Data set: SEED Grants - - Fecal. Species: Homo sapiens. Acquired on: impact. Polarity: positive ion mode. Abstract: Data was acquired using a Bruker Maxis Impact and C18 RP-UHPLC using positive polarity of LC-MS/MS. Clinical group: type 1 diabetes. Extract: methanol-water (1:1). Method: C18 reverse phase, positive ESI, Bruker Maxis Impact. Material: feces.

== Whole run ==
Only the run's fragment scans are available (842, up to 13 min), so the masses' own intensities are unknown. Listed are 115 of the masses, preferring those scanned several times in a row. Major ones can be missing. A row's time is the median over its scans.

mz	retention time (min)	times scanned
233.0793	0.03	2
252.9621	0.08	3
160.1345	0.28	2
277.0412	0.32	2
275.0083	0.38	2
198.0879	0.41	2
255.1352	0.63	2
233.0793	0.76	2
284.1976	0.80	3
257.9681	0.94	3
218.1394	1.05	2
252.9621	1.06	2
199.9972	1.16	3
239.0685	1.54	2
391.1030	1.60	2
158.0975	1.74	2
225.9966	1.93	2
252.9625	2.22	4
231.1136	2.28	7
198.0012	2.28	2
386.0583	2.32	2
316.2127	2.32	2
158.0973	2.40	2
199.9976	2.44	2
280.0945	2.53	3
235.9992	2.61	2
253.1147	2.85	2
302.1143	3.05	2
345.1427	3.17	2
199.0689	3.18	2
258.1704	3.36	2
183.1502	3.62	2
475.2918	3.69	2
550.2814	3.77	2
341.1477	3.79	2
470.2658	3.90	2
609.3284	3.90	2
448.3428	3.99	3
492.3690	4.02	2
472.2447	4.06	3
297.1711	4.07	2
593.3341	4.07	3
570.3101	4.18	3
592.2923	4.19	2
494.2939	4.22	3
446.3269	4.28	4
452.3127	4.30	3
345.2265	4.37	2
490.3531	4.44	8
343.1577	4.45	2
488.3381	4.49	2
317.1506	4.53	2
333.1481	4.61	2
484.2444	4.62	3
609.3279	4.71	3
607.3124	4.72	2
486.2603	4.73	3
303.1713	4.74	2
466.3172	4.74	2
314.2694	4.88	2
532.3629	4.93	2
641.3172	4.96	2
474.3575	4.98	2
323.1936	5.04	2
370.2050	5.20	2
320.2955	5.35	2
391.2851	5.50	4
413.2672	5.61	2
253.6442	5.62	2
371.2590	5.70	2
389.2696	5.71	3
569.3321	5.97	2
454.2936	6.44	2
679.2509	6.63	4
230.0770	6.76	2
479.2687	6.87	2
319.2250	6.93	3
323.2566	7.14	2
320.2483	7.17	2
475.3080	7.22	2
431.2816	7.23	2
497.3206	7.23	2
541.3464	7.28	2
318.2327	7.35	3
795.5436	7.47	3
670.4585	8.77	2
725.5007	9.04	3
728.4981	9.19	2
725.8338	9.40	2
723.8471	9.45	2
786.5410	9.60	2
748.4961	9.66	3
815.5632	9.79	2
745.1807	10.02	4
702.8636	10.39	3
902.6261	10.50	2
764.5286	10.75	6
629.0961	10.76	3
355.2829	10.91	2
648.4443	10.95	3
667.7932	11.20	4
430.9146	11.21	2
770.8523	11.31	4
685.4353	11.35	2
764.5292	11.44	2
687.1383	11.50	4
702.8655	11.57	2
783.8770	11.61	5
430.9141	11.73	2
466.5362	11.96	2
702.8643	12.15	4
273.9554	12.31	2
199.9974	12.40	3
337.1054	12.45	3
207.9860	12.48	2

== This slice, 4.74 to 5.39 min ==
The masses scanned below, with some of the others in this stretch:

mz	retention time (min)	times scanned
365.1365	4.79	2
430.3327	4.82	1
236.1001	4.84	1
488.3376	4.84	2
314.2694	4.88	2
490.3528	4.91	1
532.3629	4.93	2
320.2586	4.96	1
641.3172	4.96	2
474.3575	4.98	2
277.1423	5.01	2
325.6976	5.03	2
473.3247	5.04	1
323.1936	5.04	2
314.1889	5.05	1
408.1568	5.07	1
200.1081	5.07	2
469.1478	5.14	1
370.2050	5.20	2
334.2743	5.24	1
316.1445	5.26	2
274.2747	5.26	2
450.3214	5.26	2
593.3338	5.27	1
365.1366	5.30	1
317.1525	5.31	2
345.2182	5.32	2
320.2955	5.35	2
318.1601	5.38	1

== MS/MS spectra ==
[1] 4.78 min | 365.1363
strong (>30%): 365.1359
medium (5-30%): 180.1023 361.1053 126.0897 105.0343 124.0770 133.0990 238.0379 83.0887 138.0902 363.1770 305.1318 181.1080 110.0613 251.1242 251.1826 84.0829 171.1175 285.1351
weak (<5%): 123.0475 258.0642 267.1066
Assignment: Ion formula C20H22NaO5+; adduct and structure open. Another ion of the same compound would help confirm this.

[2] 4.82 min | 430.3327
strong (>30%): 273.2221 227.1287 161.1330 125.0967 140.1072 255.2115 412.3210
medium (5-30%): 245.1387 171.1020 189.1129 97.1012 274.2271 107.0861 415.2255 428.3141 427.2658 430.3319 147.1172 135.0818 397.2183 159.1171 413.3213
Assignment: Ion formula C27H44NO3+; adduct and structure open. Estimated probability 0.97.
Assigned peaks: 97.1012 C7H13+; 107.0861 C8H11+; 125.0967 C8H13O+; 135.0818 C9H11O+; 140.1072 C8H14NO+; 147.1172 C11H15+; 159.1171 C12H15+; 161.1330 C12H17+; 171.1020 C9H15O3+; 255.2115 C19H27+ loss of C8H17NO3; 273.2221 C19H29O+ loss of C8H15NO2; 412.3210 C27H42NO2+ loss of H2O; 430.3319 C27H44NO3+ precursor

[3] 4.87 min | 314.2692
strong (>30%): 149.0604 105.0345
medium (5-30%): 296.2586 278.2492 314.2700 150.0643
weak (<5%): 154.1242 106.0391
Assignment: Ion formula C18H36NO3+; adduct and structure open.

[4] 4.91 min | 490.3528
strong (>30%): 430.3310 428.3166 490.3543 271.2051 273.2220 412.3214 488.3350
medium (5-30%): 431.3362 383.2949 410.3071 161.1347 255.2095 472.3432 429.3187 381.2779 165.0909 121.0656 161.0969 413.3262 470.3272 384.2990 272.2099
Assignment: C29H48NO5+; most likely C29H47NO5 as [M+H]+. No structure assigned. Estimated probability 0.88. Likely class: Steroids and steroid derivatives.
Chance of each structure for C29H47NO5 [M+H]+: CC(=O)OC1CC(CO)CNC12OC1CC3C4CCC5CC(O)CCC5(C)C4CCC3(C)C1C2C (in silico) 10%; CC(=O)OC1CCC2(C)C(CCC3C2CCC2(C)C3CC3OC4(NCC(CO)CC4O)C(C)C32)C1 (in silico) 3%; other 87%
Assigned peaks: 121.0656 C8H9O+; 161.0969 C11H13O+; 165.0909 C10H13O2+; 271.2051 C19H27O+; 273.2220 C19H29O+; 381.2779 C26H37O2+; 383.2949 C26H39O2+ loss of C3H9NO3; 410.3071 C27H40NO2+; 412.3214 C27H42NO2+ loss of C2H6O3; 428.3166 C27H42NO3+ loss of C2H6O2; 430.3310 C27H44NO3+ loss of C2H4O2; 472.3432 C29H46NO4+ loss of H2O; 490.3543 C29H48NO5+ precursor

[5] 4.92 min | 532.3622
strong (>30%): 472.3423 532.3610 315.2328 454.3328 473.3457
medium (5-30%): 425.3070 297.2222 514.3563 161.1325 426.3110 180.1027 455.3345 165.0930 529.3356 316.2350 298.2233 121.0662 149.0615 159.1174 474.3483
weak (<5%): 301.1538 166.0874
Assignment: Losses from the precursor: C2H4O2 to 472.3423. Small ions: 165.0930 C10H13O2+, 159.1174 C12H15+, 121.0662 C8H9O+. No formula scored well. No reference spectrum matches.

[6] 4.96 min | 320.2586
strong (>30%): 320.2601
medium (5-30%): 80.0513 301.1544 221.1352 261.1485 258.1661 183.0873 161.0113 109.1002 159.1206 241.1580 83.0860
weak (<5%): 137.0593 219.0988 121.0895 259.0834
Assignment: Ion formula probably C20H34NO2+.

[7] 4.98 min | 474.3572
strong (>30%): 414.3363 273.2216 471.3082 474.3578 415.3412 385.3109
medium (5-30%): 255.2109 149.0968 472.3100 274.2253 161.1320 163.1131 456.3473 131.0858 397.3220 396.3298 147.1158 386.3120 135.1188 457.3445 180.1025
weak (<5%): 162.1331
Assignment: Ion formula C29H48NO4+; adduct and structure open. Estimated probability 0.99. Likely class: Steroids and steroid derivatives.
Assigned peaks: 131.0858 C10H11+; 149.0968 C10H13O+; 163.1131 C11H15O+; 180.1025 C10H14NO2+; 255.2109 C19H27+; 273.2216 C19H29O+; 385.3109 C26H41O2+ loss of C3H7NO2; 396.3298 C27H42NO+ loss of C2H6O3; 414.3363 C27H44NO2+ loss of C2H4O2; 456.3473 C29H46NO3+ loss of H2O; 474.3578 C29H48NO4+ precursor

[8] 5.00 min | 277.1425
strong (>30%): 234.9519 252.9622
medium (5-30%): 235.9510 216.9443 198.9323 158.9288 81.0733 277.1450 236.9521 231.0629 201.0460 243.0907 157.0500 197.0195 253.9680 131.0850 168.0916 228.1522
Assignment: Reads as inorganic or metal-containing ion. Estimated probability 0.80.

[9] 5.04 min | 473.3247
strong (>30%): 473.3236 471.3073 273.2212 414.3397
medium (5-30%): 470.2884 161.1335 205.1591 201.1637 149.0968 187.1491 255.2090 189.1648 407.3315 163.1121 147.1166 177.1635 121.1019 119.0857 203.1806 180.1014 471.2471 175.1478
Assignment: Ion formula probably C27H46NaO5+. Another ion of the same compound would help confirm this. Estimated probability 0.57.
Assigned peaks: 119.0857 C9H11+; 121.1019 C9H13+; 147.1166 C11H15+; 149.0968 C10H13O+; 161.1335 C12H17+; 163.1121 C11H15O+; 187.1491 C14H19+; 189.1648 C14H21+; 203.1806 C15H23+; 205.1591 C14H21O+; 473.3236 C27H46NaO5+ precursor

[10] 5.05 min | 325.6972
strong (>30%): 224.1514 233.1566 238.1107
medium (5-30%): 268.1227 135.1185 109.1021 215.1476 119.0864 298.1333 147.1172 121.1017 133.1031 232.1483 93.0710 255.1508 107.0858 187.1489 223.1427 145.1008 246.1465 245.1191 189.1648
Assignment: Small ions: 121.1017 C9H13+, 119.0864 C9H11+, 109.1021 C8H13+, 107.0858 C8H11+, 93.0710 C7H9+. No formula scored well. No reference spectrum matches.

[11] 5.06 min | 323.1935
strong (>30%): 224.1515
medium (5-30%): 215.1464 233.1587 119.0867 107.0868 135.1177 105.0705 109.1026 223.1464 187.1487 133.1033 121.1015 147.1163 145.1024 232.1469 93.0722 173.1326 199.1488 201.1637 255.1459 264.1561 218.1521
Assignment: Small ions: 135.1177 C10H15+, 121.1015 C9H13+, 119.0867 C9H11+, 109.1026 C8H13+, 107.0868 C8H11+, 105.0705 C8H9+. No formula scored well. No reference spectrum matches.

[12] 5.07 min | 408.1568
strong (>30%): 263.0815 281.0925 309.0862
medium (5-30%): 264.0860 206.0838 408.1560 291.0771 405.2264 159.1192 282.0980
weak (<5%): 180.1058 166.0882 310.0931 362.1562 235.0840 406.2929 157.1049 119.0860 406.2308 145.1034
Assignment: C22H22N3O5+; most likely C22H21N3O5 as [M+H]+. No structure assigned. Estimated probability 0.91.
Chance of each structure for C22H21N3O5 [M+H]+: CC(C)C(NC(=O)c1cc2c([nH]c3ccccc32)c(-c2ccc(CO)o2)n1)C(=O)O (in silico) 23%; other 77%
Assigned peaks: 166.0882 C9H12NO2+; 206.0838 C11H12NO3+; 263.0815 C16H11N2O2+ loss of C6H11NO3; 281.0925 C16H13N2O3+ loss of C6H9NO2; 291.0771 C17H11N2O3+ loss of C5H11NO2; 309.0862 C17H13N2O4+ loss of C5H9NO; 408.1560 C22H22N3O5+ precursor

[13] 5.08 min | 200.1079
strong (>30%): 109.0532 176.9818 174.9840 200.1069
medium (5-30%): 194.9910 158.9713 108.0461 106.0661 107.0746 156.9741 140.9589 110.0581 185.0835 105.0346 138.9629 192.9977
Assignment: C13H14NO+; most likely C13H13NO as [M+H]+. No structure assigned. Much of the strong signal is not assigned to this ion.

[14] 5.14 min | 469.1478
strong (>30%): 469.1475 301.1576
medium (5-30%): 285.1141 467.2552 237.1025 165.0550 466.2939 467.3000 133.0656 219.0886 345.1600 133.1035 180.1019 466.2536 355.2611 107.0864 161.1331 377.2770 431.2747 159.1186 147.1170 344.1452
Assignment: Ion formula C23H26NaO9+; adduct and structure open. This scan alone may not settle the call.

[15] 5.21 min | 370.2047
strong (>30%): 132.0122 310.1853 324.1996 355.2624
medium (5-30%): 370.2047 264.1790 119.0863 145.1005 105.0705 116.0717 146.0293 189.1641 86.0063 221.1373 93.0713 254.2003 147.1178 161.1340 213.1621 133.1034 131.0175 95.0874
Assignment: Ion formula probably C19H32NO4S+. Estimated probability 0.61.
Assigned peaks: 86.0063 C3H4NS+; 93.0713 C7H9+; 105.0705 C8H9+; 116.0717 C5H10NO2+; 119.0863 C9H11+; 131.0175 C5H7O2S+; 132.0122 C4H6NO2S+; 147.1178 C11H15+; 161.1340 C12H17+; 189.1641 C14H21+ loss of C5H11NO4S; 264.1790 C16H26NS+ loss of C3H6O4; 310.1853 C17H28NO2S+ loss of C2H4O2; 324.1996 C18H30NO2S+ loss of CH2O2; 370.2047 C19H32NO4S+ precursor

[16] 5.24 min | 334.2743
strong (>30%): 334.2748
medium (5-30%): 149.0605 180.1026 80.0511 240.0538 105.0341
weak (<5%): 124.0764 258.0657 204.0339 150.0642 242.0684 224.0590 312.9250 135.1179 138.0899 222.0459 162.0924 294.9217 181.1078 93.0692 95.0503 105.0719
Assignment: Ion formula C21H36NO2+; adduct and structure open. Estimated probability 0.97.
Assigned peaks: 80.0511 C5H6N+; 93.0692 C7H9+; 95.0503 C6H7O+; 105.0341 C7H5O+; 124.0764 C7H10NO+; 135.1179 C10H15+ loss of C11H21NO2; 149.0605 C9H9O2+ loss of C12H27N; 162.0924 C10H12NO+ loss of C11H24O; 180.1026 C10H14NO2+ loss of C11H22; 334.2748 C21H36NO2+ precursor

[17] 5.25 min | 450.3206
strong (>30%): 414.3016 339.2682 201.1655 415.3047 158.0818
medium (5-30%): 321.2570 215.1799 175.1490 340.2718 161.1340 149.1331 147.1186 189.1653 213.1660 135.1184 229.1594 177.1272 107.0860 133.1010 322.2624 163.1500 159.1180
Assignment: Formula C26H43NO5, ion [M+H]+. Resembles Glycoursodeoxycholic acid (CC(CCC(=O)NCC(=O)O)C1CCC2C3C(O)CC4CC(O)CCC4(C)C3CCC12C) but not peak for peak; possibly an isomer. The spectrum does not separate it from glycodeoxycholic acid (CC(CCC(=O)NCC(=O)O)C1CCC2C3CCC4CC(O)CCC4(C)C3CC(O)C12C).
Assigned peaks: 107.0860 C8H11+; 133.1010 C10H13+; 135.1184 C10H15+; 147.1186 C11H15+; 149.1331 C11H17+; 158.0818 C7H12NO3+; 159.1180 C12H15+; 161.1340 C12H17+; 163.1500 C12H19+; 175.1490 C13H19+; 177.1272 C12H17O+; 189.1653 C14H21+; 201.1655 C15H21+; 213.1660 C16H21+; 215.1799 C16H23+; 229.1594 C16H21O+; 321.2570 C24H33+; 339.2682 C24H35O+; 414.3016 C26H40NO3+ loss of 2 H2O

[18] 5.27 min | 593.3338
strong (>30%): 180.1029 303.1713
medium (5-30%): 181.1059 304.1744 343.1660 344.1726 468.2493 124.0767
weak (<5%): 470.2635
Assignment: [M+H]+ of C33H44N4O6; best candidate, uncertain: Urobilinogen, CCC1=C(C)C(Cc2[nH]c(Cc3[nH]c(CC4NC(=O)C(C)=C4CC)c(C)c3CCC(=O)O)c(CCC(=O)O)c2C)NC1=O. Estimated probability 0.65. Likely class: Tetrapyrroles and derivatives.
Chance of each structure for C33H44N4O6 [M+H]+: Urobilinogen, CCC1=C(C)C(Cc2[nH]c(Cc3[nH]c(CC4NC(=O)C(C)=C4CC)c(C)c3CCC(=O)O)c(CCC(=O)O)c2C)NC1=O 65%; CCC1=C(C)C(Cc2[nH]c(Cc3[nH]c(CC4NC(=O)C(CC)=C4C)c(C)c3CCC(=O)O)c(CCC(=O)O)c2C)NC1=O 6%; other 29%
Assigned peaks: 124.0767 C7H10NO+; 180.1029 C10H14NO2+; 303.1713 C17H23N2O3+; 343.1660 C19H23N2O4+; 468.2493 C26H34N3O5+ loss of C7H11NO

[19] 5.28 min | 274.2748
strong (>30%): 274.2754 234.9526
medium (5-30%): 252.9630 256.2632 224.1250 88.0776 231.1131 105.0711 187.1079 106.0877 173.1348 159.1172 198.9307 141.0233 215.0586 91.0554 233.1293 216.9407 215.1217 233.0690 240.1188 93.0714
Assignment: Ion formula probably C16H36NO2+.

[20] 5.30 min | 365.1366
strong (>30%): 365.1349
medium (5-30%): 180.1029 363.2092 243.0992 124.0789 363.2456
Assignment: Ion formula C20H22NaO5+; adduct and structure open. Another ion of the same compound would help confirm this.

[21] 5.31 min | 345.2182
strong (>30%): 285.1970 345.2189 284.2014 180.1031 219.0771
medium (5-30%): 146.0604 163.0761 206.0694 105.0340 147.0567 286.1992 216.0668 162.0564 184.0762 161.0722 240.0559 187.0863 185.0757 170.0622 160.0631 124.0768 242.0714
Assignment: C20H29N2O3+; most likely C20H28N2O3 as [M+H]+. No structure assigned. This scan alone may not settle the call. Estimated probability 0.80.
Assigned peaks: 105.0340 C7H5O+; 124.0768 C7H10NO+; 146.0604 C9H8NO+ loss of C11H21NO2; 147.0567 C8H7N2O+ loss of C12H22O2; 161.0722 C9H9N2O+ loss of C11H20O2; 162.0564 C9H8NO2+ loss of C11H21NO; 163.0761 C10H11O2+ loss of C10H18N2O; 170.0622 C11H8NO+ loss of C9H21NO2; 180.1031 C10H14NO2+ loss of C10H15NO; 184.0762 C12H10NO+ loss of C8H19NO2; 187.0863 C11H11N2O+ loss of C9H18O2; 206.0694 C10H10N2O3+•; 216.0668 C12H10NO3+ loss of C8H19N; 219.0771 C11H11N2O3+ loss of C9H18; 284.2014 C19H26NO+ loss of CH3NO2; 285.1970 C18H25N2O+ loss of C2H4O2; 345.2189 C20H29N2O3+ precursor

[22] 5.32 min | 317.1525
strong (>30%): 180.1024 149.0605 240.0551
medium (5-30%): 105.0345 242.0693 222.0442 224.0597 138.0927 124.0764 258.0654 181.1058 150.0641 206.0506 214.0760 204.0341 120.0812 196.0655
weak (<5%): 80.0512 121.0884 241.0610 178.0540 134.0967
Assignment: Small ions: 138.0927 C8H12NO+, 120.0812 C8H10N+. No formula scored well. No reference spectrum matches.

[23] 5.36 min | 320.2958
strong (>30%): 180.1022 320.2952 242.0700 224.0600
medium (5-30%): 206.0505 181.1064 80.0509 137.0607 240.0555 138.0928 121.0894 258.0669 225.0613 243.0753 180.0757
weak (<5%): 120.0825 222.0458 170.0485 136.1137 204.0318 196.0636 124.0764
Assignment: Ion formula probably C21H38NO+. This scan alone may not settle the call. Much of the strong signal is not assigned to this ion.

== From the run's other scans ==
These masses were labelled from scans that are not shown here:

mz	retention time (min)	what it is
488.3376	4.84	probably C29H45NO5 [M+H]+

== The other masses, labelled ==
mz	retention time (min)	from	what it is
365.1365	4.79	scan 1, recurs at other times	probably C20H22NaO5+ (perhaps background, or a peak's tail)
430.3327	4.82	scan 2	C27H44NO3+
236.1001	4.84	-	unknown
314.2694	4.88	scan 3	probably C18H36NO3+
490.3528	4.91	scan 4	probably C29H47NO5 [M+H]+
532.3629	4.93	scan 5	unknown
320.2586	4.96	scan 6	tentatively C20H34NO2+
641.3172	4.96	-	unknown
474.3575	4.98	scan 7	C29H48NO4+
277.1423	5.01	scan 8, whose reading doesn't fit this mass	unknown
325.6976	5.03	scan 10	unknown
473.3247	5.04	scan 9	tentatively C27H46NaO5+
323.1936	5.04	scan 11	unknown
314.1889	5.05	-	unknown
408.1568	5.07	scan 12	probably C22H21N3O5 [M+H]+
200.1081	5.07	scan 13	probably C13H13NO [M+H]+ (the spectrum may be mixed)
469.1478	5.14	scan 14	probably C23H26NaO9+
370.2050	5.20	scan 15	tentatively C19H32NO4S+
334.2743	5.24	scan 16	C21H36NO2+
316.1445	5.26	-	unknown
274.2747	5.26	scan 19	tentatively C16H36NO2+
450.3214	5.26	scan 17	tentatively Glycoursodeoxycholic acid or an isomer, C26H43NO5 [M+H]+
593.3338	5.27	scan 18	tentatively Urobilinogen, C33H44N4O6 [M+H]+
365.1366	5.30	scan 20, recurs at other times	probably C20H22NaO5+ (perhaps background, or a peak's tail)
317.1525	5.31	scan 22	unknown
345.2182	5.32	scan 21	probably C20H28N2O3 [M+H]+
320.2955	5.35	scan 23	tentatively C21H38NO+ (the spectrum may be mixed)
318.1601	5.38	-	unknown